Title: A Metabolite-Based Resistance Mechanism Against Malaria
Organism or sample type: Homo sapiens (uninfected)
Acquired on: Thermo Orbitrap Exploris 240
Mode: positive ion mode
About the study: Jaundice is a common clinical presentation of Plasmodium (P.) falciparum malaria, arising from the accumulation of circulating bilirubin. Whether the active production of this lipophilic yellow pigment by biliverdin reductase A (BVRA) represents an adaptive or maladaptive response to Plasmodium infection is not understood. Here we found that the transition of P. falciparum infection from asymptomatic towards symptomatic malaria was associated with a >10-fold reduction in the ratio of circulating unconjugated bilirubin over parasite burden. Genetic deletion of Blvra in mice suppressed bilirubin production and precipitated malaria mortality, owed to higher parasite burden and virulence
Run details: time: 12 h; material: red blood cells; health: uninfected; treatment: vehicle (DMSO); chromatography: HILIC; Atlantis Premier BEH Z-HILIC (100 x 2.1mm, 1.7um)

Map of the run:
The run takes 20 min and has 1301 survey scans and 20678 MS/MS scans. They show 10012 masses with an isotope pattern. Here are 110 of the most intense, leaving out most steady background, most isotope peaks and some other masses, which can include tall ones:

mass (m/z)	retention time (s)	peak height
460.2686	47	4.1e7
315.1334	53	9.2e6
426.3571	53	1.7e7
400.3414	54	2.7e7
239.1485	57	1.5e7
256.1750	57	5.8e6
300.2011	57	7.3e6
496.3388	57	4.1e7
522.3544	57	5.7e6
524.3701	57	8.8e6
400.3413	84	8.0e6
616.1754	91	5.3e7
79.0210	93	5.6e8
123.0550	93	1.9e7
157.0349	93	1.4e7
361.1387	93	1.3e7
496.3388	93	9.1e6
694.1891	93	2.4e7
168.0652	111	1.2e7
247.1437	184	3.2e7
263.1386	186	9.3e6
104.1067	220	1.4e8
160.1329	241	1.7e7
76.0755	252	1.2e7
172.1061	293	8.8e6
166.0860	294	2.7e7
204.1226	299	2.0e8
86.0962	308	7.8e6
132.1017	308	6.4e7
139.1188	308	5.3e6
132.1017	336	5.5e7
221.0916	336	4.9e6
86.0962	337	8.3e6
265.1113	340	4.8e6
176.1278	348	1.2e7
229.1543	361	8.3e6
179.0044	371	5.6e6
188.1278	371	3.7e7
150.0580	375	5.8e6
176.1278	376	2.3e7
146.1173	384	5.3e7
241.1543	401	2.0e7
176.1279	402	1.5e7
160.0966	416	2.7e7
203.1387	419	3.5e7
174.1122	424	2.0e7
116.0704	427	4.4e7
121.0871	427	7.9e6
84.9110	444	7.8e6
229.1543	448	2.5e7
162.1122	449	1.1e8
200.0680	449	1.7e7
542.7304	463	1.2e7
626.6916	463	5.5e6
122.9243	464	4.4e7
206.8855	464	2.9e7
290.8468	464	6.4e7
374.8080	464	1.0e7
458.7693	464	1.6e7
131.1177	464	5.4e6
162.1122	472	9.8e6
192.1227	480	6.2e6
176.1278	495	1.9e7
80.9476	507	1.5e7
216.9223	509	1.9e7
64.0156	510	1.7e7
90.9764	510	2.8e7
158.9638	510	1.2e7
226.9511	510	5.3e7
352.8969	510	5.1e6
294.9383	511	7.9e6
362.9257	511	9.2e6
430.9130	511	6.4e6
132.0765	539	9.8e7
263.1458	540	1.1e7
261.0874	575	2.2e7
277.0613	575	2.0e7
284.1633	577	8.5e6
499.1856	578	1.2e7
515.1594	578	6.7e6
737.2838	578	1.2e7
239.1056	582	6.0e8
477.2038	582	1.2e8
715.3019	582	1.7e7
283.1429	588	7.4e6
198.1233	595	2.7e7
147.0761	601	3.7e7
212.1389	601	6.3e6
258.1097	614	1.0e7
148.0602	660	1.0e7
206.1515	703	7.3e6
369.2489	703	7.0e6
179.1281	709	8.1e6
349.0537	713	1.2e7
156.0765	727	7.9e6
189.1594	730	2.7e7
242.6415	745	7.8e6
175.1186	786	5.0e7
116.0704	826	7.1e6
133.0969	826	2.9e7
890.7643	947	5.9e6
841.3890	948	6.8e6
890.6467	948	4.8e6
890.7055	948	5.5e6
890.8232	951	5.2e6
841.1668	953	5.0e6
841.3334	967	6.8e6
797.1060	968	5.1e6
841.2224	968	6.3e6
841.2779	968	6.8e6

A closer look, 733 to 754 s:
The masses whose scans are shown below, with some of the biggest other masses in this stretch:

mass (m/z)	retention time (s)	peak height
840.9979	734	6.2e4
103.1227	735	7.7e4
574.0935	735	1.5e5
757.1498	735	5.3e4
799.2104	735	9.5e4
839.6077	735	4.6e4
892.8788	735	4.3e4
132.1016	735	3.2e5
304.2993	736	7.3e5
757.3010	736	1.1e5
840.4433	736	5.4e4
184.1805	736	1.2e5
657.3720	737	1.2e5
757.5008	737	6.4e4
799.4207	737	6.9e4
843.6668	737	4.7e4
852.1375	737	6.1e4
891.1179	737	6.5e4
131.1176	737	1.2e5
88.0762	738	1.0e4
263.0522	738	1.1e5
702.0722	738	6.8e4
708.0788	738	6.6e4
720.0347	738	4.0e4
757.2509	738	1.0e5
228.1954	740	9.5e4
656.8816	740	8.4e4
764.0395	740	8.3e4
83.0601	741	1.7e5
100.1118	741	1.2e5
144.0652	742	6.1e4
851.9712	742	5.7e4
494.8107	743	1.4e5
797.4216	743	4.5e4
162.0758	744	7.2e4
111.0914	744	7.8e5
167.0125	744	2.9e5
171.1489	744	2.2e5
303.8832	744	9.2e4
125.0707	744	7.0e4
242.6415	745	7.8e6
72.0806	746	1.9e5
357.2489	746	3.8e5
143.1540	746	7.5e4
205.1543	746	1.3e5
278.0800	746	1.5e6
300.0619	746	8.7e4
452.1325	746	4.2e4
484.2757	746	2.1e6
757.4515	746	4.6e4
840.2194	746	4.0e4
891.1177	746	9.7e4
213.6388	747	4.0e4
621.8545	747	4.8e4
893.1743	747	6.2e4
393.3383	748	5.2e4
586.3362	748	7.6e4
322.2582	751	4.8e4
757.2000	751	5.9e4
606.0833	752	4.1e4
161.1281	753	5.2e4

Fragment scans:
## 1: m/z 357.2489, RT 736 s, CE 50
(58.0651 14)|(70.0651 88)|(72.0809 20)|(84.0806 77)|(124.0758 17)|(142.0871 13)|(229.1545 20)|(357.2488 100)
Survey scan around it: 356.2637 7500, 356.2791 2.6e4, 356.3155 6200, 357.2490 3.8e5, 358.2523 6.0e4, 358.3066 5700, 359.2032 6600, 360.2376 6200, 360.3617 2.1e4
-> Ion C17H33N4O4+, likely [M+H]+ of C17H32N4O4; structure open.
Annotated peaks:
- m/z 58.0651 C3H8N+
- m/z 70.0651 C4H8N+
- m/z 72.0809 C4H10N+
- m/z 84.0806 C5H10N+
- m/z 124.0758 C7H10NO+
- m/z 142.0871 C7H12NO2+
- m/z 229.1545 C11H21N2O3+
- m/z 357.2488 C17H33N4O4+ precursor

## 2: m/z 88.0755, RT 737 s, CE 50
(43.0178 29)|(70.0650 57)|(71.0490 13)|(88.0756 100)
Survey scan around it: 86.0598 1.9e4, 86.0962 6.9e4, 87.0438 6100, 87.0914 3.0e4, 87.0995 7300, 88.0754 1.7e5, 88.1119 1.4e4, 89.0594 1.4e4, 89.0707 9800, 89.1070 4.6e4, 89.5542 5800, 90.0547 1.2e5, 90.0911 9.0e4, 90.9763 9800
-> Composition C4H10NO+; not identified further. May be an in-source fragment.
Annotated peaks:
- m/z 43.0178 C2H3O+ (loss of C2H7N)
- m/z 70.0650 C4H8N+ (loss of H2O)
- m/z 71.0490 C4H7O+ (loss of NH3)
- m/z 88.0756 C4H10NO+ precursor

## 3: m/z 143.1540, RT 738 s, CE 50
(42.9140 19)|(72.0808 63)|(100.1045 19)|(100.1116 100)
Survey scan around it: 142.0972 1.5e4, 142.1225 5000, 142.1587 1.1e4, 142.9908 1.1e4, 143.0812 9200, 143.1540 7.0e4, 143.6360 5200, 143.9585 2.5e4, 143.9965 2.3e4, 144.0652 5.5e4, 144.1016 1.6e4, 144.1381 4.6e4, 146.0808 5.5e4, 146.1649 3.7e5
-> Composition C8H19N2+; not identified further.
Annotated peaks:
- m/z 72.0808 C4H10N+ (loss of C4H9N)
- m/z 100.1116 C6H14N+ (loss of C2H5N)

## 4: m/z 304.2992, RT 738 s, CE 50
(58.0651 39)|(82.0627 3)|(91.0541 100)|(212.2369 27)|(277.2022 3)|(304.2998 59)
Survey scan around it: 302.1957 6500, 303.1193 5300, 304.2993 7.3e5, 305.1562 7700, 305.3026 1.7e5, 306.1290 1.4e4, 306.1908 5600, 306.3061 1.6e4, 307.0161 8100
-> Benzododecinium, CCCCCCCCCCCC[N+](C)(C)Cc1ccccc1 or a close isomer (C21H38N, [M]+). Class: Benzene and substituted derivatives.
Annotated peaks:
- m/z 58.0651 C3H8N+
- m/z 91.0541 C7H7+
- m/z 212.2369 C14H30N+ (loss of C7H8)
- m/z 304.2998 C21H38N+ precursor

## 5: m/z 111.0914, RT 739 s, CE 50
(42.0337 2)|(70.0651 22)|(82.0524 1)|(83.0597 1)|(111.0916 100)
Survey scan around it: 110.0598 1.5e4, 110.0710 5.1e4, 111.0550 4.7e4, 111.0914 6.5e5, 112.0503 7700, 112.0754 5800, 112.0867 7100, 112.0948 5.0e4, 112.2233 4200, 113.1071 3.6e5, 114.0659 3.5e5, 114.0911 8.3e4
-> Composition C6H11N2+; not identified further.
Annotated peaks:
- m/z 42.0337 C2H4N+ (loss of C4H7N)
- m/z 70.0651 C4H8N+ (loss of C2H3N)
- m/z 83.0597 C4H7N2+ (loss of C2H4)
- m/z 111.0916 C6H11N2+ precursor

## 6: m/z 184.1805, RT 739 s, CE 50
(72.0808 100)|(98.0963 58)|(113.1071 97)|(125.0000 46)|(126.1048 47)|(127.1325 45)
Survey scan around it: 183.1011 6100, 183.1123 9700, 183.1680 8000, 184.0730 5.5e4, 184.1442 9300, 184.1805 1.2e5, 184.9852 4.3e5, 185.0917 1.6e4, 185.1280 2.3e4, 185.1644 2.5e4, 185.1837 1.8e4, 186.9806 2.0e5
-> Ion C10H22N3+, likely [M+H]+ of C10H21N3; structure open.
Candidates for C10H21N3 [M+H]+, with the chance of each:
- N'-(3,4,5,6-tetrahydro-2H-azepin-7-yl)butane-1,4-diamine, NCCCCNC1=NCCCCC1 (0.17)
- not listed (0.83)
Annotated peaks:
- m/z 72.0808 C4H10N+
- m/z 98.0963 C6H12N+ (loss of C4H10N2)
- m/z 113.1071 C6H13N2+ (loss of C4H9N)

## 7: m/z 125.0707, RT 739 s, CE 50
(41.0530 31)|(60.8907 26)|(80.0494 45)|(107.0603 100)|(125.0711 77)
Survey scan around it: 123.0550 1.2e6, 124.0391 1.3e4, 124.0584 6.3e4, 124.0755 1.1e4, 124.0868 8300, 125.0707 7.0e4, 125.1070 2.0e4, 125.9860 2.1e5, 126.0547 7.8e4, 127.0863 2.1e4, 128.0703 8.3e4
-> Ion C6H9N2O+, likely [M+H]+ of C6H8N2O; structure open.
Candidates for C6H8N2O [M+H]+, with the chance of each:
- 2,4-diaminophenol, Nc1ccc(O)c(N)c1 (0.35)
- not listed (0.65)
Annotated peaks:
- m/z 80.0494 C5H6N+ (loss of CH3NO)
- m/z 107.0603 C6H7N2+ (loss of H2O)
- m/z 125.0711 C6H9N2O+ precursor

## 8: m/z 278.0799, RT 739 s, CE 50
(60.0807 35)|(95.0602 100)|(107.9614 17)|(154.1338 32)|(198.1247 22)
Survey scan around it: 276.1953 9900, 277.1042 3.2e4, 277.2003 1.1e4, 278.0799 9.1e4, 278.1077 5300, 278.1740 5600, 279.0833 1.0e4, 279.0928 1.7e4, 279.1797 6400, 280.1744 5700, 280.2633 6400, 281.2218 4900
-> Ion C9H16N3O5S+, likely [M]+ of C9H16N3O5S; structure open. Class: Carboxylic acids and derivatives.
Candidates, with the chance of each:
- C[N+](C)(C)C(Cc1cnc(S(=O)(=O)O)[nH]1)C(=O)[O-] as [M]+ (0.15)
- C[N+](C)(C)C(Cc1cn(S(=O)(=O)O)cn1)C(=O)O as [M]+ (in silico) (0.09)
- not listed (0.76)
Annotated peaks:
- m/z 60.0807 C3H10N+
- m/z 95.0602 C5H7N2+
- m/z 154.1338 C8H16N3+

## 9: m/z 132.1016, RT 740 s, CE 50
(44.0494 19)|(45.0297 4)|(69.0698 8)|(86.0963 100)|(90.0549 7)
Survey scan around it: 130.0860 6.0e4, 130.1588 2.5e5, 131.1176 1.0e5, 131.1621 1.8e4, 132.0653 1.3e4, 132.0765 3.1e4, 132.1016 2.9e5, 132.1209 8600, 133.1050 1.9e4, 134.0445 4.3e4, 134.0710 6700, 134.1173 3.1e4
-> Tentatively Leucine, CC(C)CC(N)C(=O)O or a related isomer (C6H13NO2, [M+H]+). Class: Carboxylic acids and derivatives.
Candidates for C6H13NO2 [M+H]+, with the chance of each:
- Leucine, CC(C)CC(N)C(=O)O (0.27)
- Isoleucine, CCC(C)C(N)C(=O)O (0.10)
- not listed (0.63)
Annotated peaks:
- m/z 44.0494 C2H6N+ (loss of C4H8O2)
- m/z 69.0698 C5H9+ (loss of CH5NO2)
- m/z 86.0963 C5H12N+ (loss of CH2O2)
- m/z 90.0549 C3H8NO2+ (loss of C3H6)

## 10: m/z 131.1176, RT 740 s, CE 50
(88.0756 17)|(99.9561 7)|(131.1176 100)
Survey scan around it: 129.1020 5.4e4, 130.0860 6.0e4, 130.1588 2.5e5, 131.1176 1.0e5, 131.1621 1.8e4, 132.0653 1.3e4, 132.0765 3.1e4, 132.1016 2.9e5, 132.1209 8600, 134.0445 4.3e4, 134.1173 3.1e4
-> Ion C6H15N2O+, likely [M+H]+ of C6H14N2O; structure open. This scan alone may not settle the call.
Annotated peaks:
- m/z 88.0756 C4H10NO+ (loss of C2H5N)
- m/z 131.1176 C6H15N2O+ precursor

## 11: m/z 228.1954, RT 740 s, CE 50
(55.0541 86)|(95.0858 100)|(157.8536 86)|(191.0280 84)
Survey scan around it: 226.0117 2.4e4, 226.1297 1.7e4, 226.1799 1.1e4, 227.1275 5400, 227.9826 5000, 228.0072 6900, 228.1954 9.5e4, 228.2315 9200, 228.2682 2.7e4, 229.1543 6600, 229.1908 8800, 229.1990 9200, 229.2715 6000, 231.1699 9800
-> Composition C13H26NO2+; not identified further.
Annotated peaks:
- m/z 55.0541 C4H7+
- m/z 95.0858 C7H11+

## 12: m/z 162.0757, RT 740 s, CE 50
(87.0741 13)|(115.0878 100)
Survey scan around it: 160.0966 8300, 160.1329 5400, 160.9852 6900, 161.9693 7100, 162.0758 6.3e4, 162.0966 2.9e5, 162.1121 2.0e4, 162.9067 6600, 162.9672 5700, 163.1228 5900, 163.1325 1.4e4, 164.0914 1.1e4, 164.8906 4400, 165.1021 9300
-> Ion formula probably C6H12NO4+. Some main peaks are unassigned, so the spectrum may be mixed. The spectrum may be mixed.

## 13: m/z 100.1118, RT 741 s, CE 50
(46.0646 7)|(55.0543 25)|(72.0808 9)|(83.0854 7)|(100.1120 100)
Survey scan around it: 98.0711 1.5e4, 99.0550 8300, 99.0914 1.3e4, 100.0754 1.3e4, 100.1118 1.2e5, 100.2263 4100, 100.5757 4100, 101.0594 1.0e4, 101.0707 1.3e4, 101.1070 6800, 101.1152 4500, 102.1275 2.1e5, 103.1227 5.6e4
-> Ion C6H14N+, likely [M+H]+ of C6H13N; structure open. Class: Organonitrogen compounds.
Candidates for C6H13N [M+H]+, with the chance of each:
- Cyclohexylamine, NC1CCCCC1 (0.17)
- not listed (0.83)
Annotated peaks:
- m/z 46.0646 C2H8N+ (loss of C4H6)
- m/z 55.0543 C4H7+ (loss of C2H7N)
- m/z 72.0808 C4H10N+ (loss of C2H4)
- m/z 83.0854 C6H11+ (loss of NH3)
- m/z 100.1120 C6H14N+ precursor

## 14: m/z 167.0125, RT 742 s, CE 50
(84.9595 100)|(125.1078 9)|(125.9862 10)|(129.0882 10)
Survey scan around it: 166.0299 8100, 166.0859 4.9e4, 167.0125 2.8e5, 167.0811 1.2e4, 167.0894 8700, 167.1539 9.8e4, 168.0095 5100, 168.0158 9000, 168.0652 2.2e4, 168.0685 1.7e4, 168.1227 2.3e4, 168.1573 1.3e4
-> Likely inorganic or metal-containing ion.

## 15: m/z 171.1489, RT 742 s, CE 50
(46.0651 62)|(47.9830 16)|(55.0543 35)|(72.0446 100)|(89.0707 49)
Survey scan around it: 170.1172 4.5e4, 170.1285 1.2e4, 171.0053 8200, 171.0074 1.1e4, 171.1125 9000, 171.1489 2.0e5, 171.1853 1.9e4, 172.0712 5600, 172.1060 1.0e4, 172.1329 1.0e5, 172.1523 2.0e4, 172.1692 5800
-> Best structure, with high confidence: 3-Cyclohexyl-1,1-dimethylurea, CN(C)C(=O)NC1CCCCC1 (C9H18N2O, [M+H]+). Class: Organic carbonic acids and derivatives.
Candidates for C9H18N2O [M+H]+, with the chance of each:
- 3-Cyclohexyl-1,1-dimethylurea, CN(C)C(=O)NC1CCCCC1 (0.91)
- not listed (0.09)
Annotated peaks:
- m/z 46.0651 C2H8N+
- m/z 55.0543 C4H7+
- m/z 72.0446 C3H6NO+ (loss of C6H13N)
- m/z 89.0707 C3H9N2O+ (loss of C6H10)

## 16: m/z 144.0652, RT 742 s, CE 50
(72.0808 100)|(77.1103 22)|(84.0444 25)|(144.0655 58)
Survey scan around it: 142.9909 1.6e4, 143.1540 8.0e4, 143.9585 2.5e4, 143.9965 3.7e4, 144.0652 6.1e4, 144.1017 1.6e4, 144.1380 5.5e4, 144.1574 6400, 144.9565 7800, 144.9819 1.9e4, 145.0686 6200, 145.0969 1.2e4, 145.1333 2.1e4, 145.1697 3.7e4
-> Ion C6H10NO3+, likely [M+H]+ of C6H9NO3; structure open. The spectrum may be mixed.
Candidates for C6H9NO3 [M+H]+, with the chance of each:
- Trimethadione, CN1C(=O)OC(C)(C)C1=O (0.41)
- not listed (0.59)
Annotated peaks:
- m/z 72.0808 C4H10N+ (loss of C2O3)
- m/z 84.0444 C4H6NO+ (loss of C2H4O2)
- m/z 144.0655 C6H10NO3+ precursor

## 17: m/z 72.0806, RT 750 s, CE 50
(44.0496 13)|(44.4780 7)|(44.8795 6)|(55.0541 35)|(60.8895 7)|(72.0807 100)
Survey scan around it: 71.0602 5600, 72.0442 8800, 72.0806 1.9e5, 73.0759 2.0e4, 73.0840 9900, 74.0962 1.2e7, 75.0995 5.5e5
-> Ion C4H10N+, likely [M+H]+ of C4H9N; structure open.
Candidates for C4H9N [M+H]+, with the chance of each:
- Pyrrolidine, C1CCNC1 (0.18)
- not listed (0.82)
Annotated peaks:
- m/z 44.0496 C2H6N+ (loss of C2H4)
- m/z 55.0541 C4H7+ (loss of NH3)
- m/z 72.0807 C4H10N+ precursor

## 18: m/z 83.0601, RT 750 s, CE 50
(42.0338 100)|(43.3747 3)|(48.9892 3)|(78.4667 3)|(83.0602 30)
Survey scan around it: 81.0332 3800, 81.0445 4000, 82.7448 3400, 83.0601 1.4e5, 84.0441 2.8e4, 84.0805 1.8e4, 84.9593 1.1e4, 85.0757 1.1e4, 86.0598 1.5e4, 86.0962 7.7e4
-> Composition C4H7N2+; not identified further. This scan alone may not settle the call.
Annotated peaks:
- m/z 42.0338 C2H4N+ (loss of C2H3N)
- m/z 83.0602 C4H7N2+ precursor

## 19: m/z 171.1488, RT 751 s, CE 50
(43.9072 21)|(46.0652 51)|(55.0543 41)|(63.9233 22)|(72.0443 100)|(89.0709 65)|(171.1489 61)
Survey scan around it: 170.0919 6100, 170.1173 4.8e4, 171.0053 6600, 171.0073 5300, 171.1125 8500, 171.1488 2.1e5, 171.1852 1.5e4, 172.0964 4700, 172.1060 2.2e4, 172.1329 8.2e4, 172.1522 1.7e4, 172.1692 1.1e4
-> Likely 3-Cyclohexyl-1,1-dimethylurea, CN(C)C(=O)NC1CCCCC1 (C9H18N2O, [M+H]+). Class: Organic carbonic acids and derivatives.
Candidates for C9H18N2O [M+H]+, with the chance of each:
- 3-Cyclohexyl-1,1-dimethylurea, CN(C)C(=O)NC1CCCCC1 (0.90)
- not listed (0.10)
Annotated peaks:
- m/z 46.0652 C2H8N+
- m/z 55.0543 C4H7+
- m/z 72.0443 C3H6NO+ (loss of C6H13N)
- m/z 89.0709 C3H9N2O+ (loss of C6H10)
- m/z 171.1489 C9H19N2O+ precursor

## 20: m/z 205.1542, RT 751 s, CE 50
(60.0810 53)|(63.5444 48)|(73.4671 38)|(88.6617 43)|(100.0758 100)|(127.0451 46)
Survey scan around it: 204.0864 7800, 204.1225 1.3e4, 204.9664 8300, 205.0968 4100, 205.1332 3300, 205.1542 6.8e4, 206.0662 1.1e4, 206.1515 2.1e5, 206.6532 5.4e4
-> Ion formula probably C9H21N2O3+. Some main peaks are unassigned, so the spectrum may be mixed.

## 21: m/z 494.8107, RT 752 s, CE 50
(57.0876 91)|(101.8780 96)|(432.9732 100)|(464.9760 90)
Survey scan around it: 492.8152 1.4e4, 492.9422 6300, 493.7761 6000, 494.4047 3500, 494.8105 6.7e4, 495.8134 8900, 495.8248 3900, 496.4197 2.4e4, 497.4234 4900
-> Likely inorganic or metal-containing ion.

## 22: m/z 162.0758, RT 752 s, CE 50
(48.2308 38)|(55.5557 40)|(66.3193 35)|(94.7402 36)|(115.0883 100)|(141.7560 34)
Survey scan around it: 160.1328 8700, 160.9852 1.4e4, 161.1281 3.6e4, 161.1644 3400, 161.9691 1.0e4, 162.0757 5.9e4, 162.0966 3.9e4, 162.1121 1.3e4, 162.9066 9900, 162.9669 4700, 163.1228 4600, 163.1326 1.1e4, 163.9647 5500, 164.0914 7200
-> Ion formula probably C6H12NO4+. This scan alone may not settle the call. Some main peaks are unassigned, so the spectrum may be mixed. The spectrum may be mixed.

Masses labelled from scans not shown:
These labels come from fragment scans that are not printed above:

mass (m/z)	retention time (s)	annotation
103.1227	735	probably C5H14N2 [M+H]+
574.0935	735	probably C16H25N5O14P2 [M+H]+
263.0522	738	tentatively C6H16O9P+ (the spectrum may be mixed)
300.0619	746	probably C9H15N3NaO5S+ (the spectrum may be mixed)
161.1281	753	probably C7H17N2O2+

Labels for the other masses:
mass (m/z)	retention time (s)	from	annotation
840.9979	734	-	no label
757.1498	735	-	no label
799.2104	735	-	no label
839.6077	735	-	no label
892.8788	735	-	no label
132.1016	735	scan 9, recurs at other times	tentatively Leucine or an isomer, C6H13NO2 [M+H]+ (perhaps background, or a peak's tail)
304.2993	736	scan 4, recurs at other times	Benzododecinium or an isomer, C21H38N [M]+, usually a lab contaminant (perhaps background, or a peak's tail)
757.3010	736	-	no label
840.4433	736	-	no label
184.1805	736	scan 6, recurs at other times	probably C10H21N3 [M+H]+ (perhaps background, or a peak's tail)
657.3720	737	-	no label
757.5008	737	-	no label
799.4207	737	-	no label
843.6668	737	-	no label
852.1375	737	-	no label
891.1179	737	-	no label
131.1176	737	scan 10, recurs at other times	probably C6H14N2O [M+H]+ (perhaps background, or a peak's tail)
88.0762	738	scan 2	C4H10NO+
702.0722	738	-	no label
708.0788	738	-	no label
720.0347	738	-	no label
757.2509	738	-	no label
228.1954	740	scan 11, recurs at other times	C13H26NO2+ (perhaps background, or a peak's tail)
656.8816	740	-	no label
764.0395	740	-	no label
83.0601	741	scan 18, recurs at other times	probably C4H7N2+ (perhaps background, or a peak's tail)
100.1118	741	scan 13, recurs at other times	probably C6H13N [M+H]+ (perhaps background, or a peak's tail)
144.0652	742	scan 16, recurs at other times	probably C6H9NO3 [M+H]+ (the spectrum may be mixed) (perhaps background, or a peak's tail)
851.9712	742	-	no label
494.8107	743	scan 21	probably an inorganic or metal-containing ion
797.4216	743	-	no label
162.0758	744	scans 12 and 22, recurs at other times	tentatively C6H12NO4+ (the spectrum may be mixed) (perhaps background, or a peak's tail)
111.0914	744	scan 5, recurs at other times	C6H11N2+ (perhaps background, or a peak's tail)
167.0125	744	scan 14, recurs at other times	probably an inorganic or metal-containing ion (perhaps background, or a peak's tail)
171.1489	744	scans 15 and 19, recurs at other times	3-Cyclohexyl-1,1-dimethylurea, C9H18N2O [M+H]+ (perhaps background, or a peak's tail)
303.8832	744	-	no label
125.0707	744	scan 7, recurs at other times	probably C6H8N2O [M+H]+ (perhaps background, or a peak's tail)
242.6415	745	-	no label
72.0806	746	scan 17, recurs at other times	probably C4H9N [M+H]+ (perhaps background, or a peak's tail)
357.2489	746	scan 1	probably C17H32N4O4 [M+H]+
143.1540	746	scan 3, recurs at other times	C8H19N2+ (perhaps background, or a peak's tail)
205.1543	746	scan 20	tentatively C9H21N2O3+ (the spectrum may be mixed)
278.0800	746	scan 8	probably C9H16N3O5S [M]+
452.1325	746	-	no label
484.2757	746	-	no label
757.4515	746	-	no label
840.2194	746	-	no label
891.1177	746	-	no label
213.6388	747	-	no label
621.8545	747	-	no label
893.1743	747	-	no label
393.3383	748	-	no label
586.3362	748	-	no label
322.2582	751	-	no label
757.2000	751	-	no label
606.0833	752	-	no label